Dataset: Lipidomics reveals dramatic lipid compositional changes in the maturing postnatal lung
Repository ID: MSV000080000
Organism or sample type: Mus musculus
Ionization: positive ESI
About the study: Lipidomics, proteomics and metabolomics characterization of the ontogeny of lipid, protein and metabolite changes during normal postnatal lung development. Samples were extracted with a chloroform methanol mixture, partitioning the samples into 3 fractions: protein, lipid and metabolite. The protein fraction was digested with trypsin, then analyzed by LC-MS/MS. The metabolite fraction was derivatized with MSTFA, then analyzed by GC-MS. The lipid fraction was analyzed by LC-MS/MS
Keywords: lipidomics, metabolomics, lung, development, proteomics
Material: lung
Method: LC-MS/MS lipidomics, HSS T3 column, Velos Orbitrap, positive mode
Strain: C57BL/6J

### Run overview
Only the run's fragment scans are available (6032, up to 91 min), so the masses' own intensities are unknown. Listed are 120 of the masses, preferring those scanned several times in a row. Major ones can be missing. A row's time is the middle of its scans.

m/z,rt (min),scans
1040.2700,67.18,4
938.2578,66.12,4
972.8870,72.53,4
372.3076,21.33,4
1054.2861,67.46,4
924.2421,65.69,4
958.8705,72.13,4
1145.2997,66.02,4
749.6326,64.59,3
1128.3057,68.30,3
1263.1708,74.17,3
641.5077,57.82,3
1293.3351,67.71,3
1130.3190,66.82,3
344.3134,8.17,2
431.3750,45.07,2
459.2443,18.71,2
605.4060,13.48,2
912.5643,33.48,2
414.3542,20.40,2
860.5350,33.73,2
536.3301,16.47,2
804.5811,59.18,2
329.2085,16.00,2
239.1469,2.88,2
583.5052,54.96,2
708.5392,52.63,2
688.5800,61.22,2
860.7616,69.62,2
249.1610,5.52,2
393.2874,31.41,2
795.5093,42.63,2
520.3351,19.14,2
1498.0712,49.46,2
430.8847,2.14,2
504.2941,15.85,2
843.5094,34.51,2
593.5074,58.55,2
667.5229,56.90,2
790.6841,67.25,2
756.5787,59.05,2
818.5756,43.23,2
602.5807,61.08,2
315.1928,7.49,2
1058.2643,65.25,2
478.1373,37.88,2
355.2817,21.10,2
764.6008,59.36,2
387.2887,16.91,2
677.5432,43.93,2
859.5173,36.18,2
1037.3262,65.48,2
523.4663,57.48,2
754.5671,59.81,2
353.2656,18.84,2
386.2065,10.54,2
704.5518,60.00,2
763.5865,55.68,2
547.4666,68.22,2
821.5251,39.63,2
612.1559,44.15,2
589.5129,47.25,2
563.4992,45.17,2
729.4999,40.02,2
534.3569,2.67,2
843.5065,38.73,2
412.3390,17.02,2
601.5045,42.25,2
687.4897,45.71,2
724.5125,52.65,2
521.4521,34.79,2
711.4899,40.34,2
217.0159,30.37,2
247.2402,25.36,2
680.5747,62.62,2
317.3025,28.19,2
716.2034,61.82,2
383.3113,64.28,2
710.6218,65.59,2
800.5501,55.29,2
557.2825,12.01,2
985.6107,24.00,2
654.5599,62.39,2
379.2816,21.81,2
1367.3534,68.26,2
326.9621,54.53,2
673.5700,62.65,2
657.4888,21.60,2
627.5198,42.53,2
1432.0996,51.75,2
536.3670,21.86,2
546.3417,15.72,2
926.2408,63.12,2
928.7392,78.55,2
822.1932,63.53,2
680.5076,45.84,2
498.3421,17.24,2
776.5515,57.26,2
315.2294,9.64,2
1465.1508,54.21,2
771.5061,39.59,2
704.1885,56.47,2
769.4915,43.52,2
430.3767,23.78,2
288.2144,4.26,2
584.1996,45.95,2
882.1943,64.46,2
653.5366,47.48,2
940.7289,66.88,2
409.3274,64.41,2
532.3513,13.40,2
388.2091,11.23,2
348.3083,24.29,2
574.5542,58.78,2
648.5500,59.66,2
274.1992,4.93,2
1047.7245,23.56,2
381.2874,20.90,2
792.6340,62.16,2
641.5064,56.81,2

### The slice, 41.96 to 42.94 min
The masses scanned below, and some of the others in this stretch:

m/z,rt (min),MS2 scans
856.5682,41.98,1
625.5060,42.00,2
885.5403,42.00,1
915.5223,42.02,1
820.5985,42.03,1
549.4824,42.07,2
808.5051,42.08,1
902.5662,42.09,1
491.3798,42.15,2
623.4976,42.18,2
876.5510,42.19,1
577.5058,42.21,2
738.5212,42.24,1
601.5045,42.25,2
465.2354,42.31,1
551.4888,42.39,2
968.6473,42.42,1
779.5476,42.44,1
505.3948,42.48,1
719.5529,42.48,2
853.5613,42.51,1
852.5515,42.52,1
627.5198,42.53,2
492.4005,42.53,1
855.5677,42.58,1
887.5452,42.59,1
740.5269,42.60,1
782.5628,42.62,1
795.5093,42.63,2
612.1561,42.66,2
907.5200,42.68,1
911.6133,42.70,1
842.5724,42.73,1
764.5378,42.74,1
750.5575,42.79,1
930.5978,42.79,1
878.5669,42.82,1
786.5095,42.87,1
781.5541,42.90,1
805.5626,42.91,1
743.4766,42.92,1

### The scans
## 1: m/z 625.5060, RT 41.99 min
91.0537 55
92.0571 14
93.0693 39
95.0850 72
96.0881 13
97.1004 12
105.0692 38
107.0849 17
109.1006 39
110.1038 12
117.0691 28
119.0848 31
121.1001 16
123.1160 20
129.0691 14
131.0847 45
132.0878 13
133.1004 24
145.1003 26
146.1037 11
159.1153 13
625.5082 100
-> By mass alone: 159.1153 C12H15+, 145.1003 C11H13+, 133.1004 C10H13+, 131.0847 C10H11+, 129.0691 C10H9+, 123.1160 C9H15+, 121.1001 C9H13+, 119.0848 C9H11+, 117.0691 C9H9+, 109.1006 C8H13+, 107.0849 C8H11+, 105.0692 C8H9+, 97.1004 C7H13+, 95.0850 C7H11+, 93.0693 C7H9+, 91.0537 C7H7+.

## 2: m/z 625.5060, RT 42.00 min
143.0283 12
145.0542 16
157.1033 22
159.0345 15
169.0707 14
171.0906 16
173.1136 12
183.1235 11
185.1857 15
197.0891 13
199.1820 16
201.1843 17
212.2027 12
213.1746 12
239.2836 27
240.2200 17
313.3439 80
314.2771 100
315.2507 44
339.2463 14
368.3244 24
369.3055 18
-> By mass alone: 171.0906 C11H11N2+, 169.0707 C6H9N4O2+.

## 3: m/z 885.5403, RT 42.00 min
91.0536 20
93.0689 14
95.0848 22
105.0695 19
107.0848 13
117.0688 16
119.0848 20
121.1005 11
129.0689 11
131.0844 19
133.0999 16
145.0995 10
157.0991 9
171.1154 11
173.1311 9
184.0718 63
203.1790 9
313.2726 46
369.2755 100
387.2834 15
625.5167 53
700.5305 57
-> By mass alone: 173.1311 C13H17+, 171.1154 C13H15+, 133.0999 C10H13+, 131.0844 C10H11+, 129.0689 C10H9+, 121.1005 C9H13+, 119.0848 C9H11+, 117.0688 C9H9+, 107.0848 C8H11+, 105.0695 C8H9+, 95.0848 C7H11+, 93.0689 C7H9+, 91.0536 C7H7+.

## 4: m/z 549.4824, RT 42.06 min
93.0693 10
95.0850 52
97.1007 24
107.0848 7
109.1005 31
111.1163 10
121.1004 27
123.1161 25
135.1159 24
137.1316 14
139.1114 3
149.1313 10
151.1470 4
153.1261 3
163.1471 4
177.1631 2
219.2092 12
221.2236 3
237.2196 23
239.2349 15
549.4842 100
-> Ion formula C35H65O4+; adduct and structure open. Likely class: Glycerolipids.
Peaks:
  m/z 549.4842 C35H65O4+ (precursor)
  m/z 239.2349 C16H31O+
  m/z 237.2196 C16H29O+
  m/z 219.2092 C16H27+
  m/z 163.1471 C12H19+
  m/z 153.1261 C10H17O+
  m/z 151.1470 C11H19+
  m/z 149.1313 C11H17+
  m/z 139.1114 C9H15O+
  m/z 137.1316 C10H17+
  m/z 135.1159 C10H15+
  m/z 123.1161 C9H15+
  m/z 121.1004 C9H13+
  m/z 111.1163 C8H15+
  m/z 109.1005 C8H13+
  m/z 107.0848 C8H11+
  m/z 97.1007 C7H13+
  m/z 95.0850 C7H11+
  m/z 93.0693 C7H9+

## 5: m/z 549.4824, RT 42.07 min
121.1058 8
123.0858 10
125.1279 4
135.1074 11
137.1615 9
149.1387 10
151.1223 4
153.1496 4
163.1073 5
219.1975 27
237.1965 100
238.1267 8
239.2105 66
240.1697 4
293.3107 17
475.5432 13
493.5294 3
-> Ion formula C35H65O4+; adduct and structure open. This scan alone may not settle the call.

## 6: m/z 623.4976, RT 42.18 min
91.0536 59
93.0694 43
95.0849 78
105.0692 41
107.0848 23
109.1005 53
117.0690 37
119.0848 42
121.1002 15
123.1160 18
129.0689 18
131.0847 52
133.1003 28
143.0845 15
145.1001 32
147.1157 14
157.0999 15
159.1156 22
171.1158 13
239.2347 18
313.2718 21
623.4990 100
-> Ion C41H67O4+, likely [M+H-H2O]+ of C41H68O5; structure open. Likely class: Glycerolipids.
Peaks:
  m/z 623.4990 C41H67O4+ (precursor)
  m/z 313.2718 C19H37O3+
  m/z 239.2347 C16H31O+
  m/z 171.1158 C13H15+
  m/z 159.1156 C12H15+
  m/z 157.0999 C12H13+
  m/z 147.1157 C11H15+
  m/z 145.1001 C11H13+
  m/z 143.0845 C11H11+
  m/z 133.1003 C10H13+
  m/z 131.0847 C10H11+
  m/z 129.0689 C10H9+
  m/z 123.1160 C9H15+
  m/z 121.1002 C9H13+
  m/z 119.0848 C9H11+
  m/z 117.0690 C9H9+
  m/z 109.1005 C8H13+
  m/z 107.0848 C8H11+
  m/z 105.0692 C8H9+
  m/z 95.0849 C7H11+
  m/z 93.0694 C7H9+
  m/z 91.0536 C7H7+

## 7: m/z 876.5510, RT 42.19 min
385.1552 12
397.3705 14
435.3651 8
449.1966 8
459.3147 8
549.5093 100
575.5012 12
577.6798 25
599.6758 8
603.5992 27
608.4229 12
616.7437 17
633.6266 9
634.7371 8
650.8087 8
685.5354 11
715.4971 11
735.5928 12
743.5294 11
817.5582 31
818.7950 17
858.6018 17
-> Tentative composition C50H79NNaO10+. Another ion of the same compound would help confirm this.
Peaks:
  m/z 743.5294 C44H73NO8+•
  m/z 608.4229 C36H59NNaO5+
  m/z 575.5012 C37H67O4+
  m/z 435.3651 C24H51O6+

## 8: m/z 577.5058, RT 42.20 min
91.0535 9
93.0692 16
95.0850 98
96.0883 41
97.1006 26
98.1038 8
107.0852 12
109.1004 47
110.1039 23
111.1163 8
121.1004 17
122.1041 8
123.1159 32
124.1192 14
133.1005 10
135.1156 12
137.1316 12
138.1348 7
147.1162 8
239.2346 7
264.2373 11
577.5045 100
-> By mass alone: 147.1162 C11H15+, 137.1316 C10H17+, 135.1156 C10H15+, 133.1005 C10H13+, 123.1159 C9H15+, 121.1004 C9H13+, 111.1163 C8H15+, 109.1004 C8H13+, 107.0852 C8H11+, 97.1006 C7H13+, 95.0850 C7H11+, 93.0692 C7H9+, 91.0535 C7H7+.

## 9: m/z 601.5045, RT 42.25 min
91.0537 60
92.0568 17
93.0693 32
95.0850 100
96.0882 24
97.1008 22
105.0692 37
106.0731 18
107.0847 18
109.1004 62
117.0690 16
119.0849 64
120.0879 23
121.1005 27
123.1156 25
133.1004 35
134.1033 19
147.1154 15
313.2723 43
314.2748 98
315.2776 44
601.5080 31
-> By mass alone: 147.1154 C11H15+, 133.1004 C10H13+, 123.1156 C9H15+, 121.1005 C9H13+, 119.0849 C9H11+, 117.0690 C9H9+, 109.1004 C8H13+, 107.0847 C8H11+, 105.0692 C8H9+, 97.1008 C7H13+, 95.0850 C7H11+, 93.0693 C7H9+, 91.0537 C7H7+.

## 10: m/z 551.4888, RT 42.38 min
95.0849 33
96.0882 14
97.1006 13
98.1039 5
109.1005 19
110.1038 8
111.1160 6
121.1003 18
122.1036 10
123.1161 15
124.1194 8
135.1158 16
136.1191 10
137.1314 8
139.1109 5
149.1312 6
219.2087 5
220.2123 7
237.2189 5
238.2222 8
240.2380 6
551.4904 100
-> By mass alone: 149.1312 C11H17+, 139.1109 C9H15O+, 137.1314 C10H17+, 135.1158 C10H15+, 123.1161 C9H15+, 121.1003 C9H13+, 111.1160 C8H15+, 109.1005 C8H13+, 97.1006 C7H13+, 95.0849 C7H11+. Formula candidates: C37H63N2O+, score 0.10.

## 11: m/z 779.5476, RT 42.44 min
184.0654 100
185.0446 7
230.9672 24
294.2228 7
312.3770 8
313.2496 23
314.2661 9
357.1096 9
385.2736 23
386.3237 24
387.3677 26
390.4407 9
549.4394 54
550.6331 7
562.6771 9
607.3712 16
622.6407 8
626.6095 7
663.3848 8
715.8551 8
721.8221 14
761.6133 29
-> Tentative composition C40H80N2O10P+.

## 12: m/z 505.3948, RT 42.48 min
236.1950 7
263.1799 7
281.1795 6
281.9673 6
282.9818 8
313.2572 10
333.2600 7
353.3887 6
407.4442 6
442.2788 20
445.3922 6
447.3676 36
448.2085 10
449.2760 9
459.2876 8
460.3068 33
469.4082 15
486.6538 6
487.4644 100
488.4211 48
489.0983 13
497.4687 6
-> Tentative composition C30H53N2O4+. This scan alone may not settle the call. Some main peaks are unassigned, so the spectrum may be mixed.

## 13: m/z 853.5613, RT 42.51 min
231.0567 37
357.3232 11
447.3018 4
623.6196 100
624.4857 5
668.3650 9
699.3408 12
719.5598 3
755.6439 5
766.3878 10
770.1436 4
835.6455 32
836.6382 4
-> Tentative composition C46H82N2O10P+. Another ion of the same compound would help confirm this.
Peaks:
  m/z 623.6196 C43H79N2+
  m/z 447.3018 C34H39+
  m/z 357.3232 C24H41N2+

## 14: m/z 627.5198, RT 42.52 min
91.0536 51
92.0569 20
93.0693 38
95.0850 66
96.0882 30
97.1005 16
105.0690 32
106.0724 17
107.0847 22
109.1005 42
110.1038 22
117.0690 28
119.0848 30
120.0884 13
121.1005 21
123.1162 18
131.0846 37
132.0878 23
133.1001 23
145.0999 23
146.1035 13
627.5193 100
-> By mass alone: 145.0999 C11H13+, 133.1001 C10H13+, 131.0846 C10H11+, 123.1162 C9H15+, 121.1005 C9H13+, 119.0848 C9H11+, 117.0690 C9H9+, 109.1005 C8H13+, 107.0847 C8H11+, 105.0690 C8H9+, 97.1005 C7H13+, 95.0850 C7H11+, 93.0693 C7H9+, 91.0536 C7H7+.

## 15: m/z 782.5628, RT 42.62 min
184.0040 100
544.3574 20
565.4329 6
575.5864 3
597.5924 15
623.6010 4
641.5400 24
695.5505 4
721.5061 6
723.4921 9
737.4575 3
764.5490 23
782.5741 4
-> Tentative composition C44H81NO8P+.

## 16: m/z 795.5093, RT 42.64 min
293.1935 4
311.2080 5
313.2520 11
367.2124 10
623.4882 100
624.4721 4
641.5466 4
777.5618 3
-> Ion formula C44H76O10P+; adduct and structure open. This scan alone may not settle the call.

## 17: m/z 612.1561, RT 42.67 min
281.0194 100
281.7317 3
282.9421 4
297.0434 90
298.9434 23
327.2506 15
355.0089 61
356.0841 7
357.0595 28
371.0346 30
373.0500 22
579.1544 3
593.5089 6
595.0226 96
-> Reads as siloxane background ion. This scan alone may not settle the call.

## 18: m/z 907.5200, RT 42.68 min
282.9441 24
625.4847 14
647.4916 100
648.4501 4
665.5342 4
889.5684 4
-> Tentative composition C47H81NaO13P+. This scan alone may not settle the call.

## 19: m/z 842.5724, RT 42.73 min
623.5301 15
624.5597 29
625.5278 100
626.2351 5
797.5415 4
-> Tentative composition C46H83NO10P+. The selected precursor is its M+2 isotope peak.

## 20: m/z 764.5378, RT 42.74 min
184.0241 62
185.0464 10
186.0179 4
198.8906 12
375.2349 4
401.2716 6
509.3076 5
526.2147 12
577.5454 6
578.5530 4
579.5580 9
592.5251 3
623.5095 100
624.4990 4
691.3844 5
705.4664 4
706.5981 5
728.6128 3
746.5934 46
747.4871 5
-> Tentative composition C40H79NO10P+. This scan alone may not settle the call.

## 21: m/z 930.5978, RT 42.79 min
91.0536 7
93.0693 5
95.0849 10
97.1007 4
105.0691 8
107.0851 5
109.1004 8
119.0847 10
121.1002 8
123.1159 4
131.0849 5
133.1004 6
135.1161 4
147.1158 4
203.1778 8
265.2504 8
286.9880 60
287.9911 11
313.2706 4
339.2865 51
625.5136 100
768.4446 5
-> A weak lead: PI 40:5, C49H85O13P, [M+NH4]+.
Peaks:
  m/z 339.2865 C21H39O3+
  m/z 265.2504 C18H33O+
  m/z 203.1778 C15H23+
  m/z 147.1158 C11H15+
  m/z 135.1161 C10H15+
  m/z 133.1004 C10H13+
  m/z 131.0849 C10H11+
  m/z 121.1002 C9H13+
  m/z 119.0847 C9H11+
  m/z 109.1004 C8H13+
  m/z 107.0851 C8H11+
  m/z 105.0691 C8H9+
  m/z 95.0849 C7H11+
  m/z 93.0693 C7H9+
  m/z 91.0536 C7H7+

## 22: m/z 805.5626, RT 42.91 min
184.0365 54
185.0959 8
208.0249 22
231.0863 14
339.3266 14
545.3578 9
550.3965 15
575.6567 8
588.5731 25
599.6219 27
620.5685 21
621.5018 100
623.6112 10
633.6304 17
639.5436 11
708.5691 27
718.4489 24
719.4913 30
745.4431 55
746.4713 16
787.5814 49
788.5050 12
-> Tentative composition C42H82N2O10P+.

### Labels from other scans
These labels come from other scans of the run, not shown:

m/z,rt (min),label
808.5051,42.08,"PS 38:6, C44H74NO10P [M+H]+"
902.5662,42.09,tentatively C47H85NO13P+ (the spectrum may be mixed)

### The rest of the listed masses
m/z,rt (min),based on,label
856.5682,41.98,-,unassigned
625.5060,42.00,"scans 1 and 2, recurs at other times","unassigned (perhaps background, or a peak's tail)"
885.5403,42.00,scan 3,unassigned
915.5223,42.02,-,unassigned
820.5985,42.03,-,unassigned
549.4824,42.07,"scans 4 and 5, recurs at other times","C35H65O4+ (perhaps background, or a peak's tail)"
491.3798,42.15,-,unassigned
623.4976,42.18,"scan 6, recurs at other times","probably C41H68O5 [M+H-H2O]+ (perhaps background, or a peak's tail)"
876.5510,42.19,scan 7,tentatively C50H79NNaO10+
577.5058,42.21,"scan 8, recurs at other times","unassigned (perhaps background, or a peak's tail)"
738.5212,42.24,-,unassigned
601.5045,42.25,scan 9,unassigned
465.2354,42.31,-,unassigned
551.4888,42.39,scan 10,unassigned
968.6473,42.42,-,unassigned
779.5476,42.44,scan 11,tentatively C40H80N2O10P+
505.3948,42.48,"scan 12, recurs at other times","tentatively C30H53N2O4+ (the spectrum may be mixed) (perhaps background, or a peak's tail)"
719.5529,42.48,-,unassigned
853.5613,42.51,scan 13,tentatively C46H82N2O10P+
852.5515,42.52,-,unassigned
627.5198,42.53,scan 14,unassigned
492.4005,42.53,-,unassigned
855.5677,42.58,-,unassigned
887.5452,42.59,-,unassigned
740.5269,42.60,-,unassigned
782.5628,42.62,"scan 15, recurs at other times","tentatively C44H81NO8P+ (perhaps background, or a peak's tail)"
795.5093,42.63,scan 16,probably C44H76O10P+
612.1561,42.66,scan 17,probably a siloxane background ion
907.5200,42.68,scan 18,tentatively C47H81NaO13P+
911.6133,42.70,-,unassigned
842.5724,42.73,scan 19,perhaps an isotope peak of C46H83NO10P+
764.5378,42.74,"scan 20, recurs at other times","tentatively C40H79NO10P+ (perhaps background, or a peak's tail)"
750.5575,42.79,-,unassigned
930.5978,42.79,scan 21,"tentatively PI 40:5, C49H85O13P [M+NH4]+"
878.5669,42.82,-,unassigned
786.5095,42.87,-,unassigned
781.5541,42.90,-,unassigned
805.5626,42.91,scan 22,tentatively C42H82N2O10P+
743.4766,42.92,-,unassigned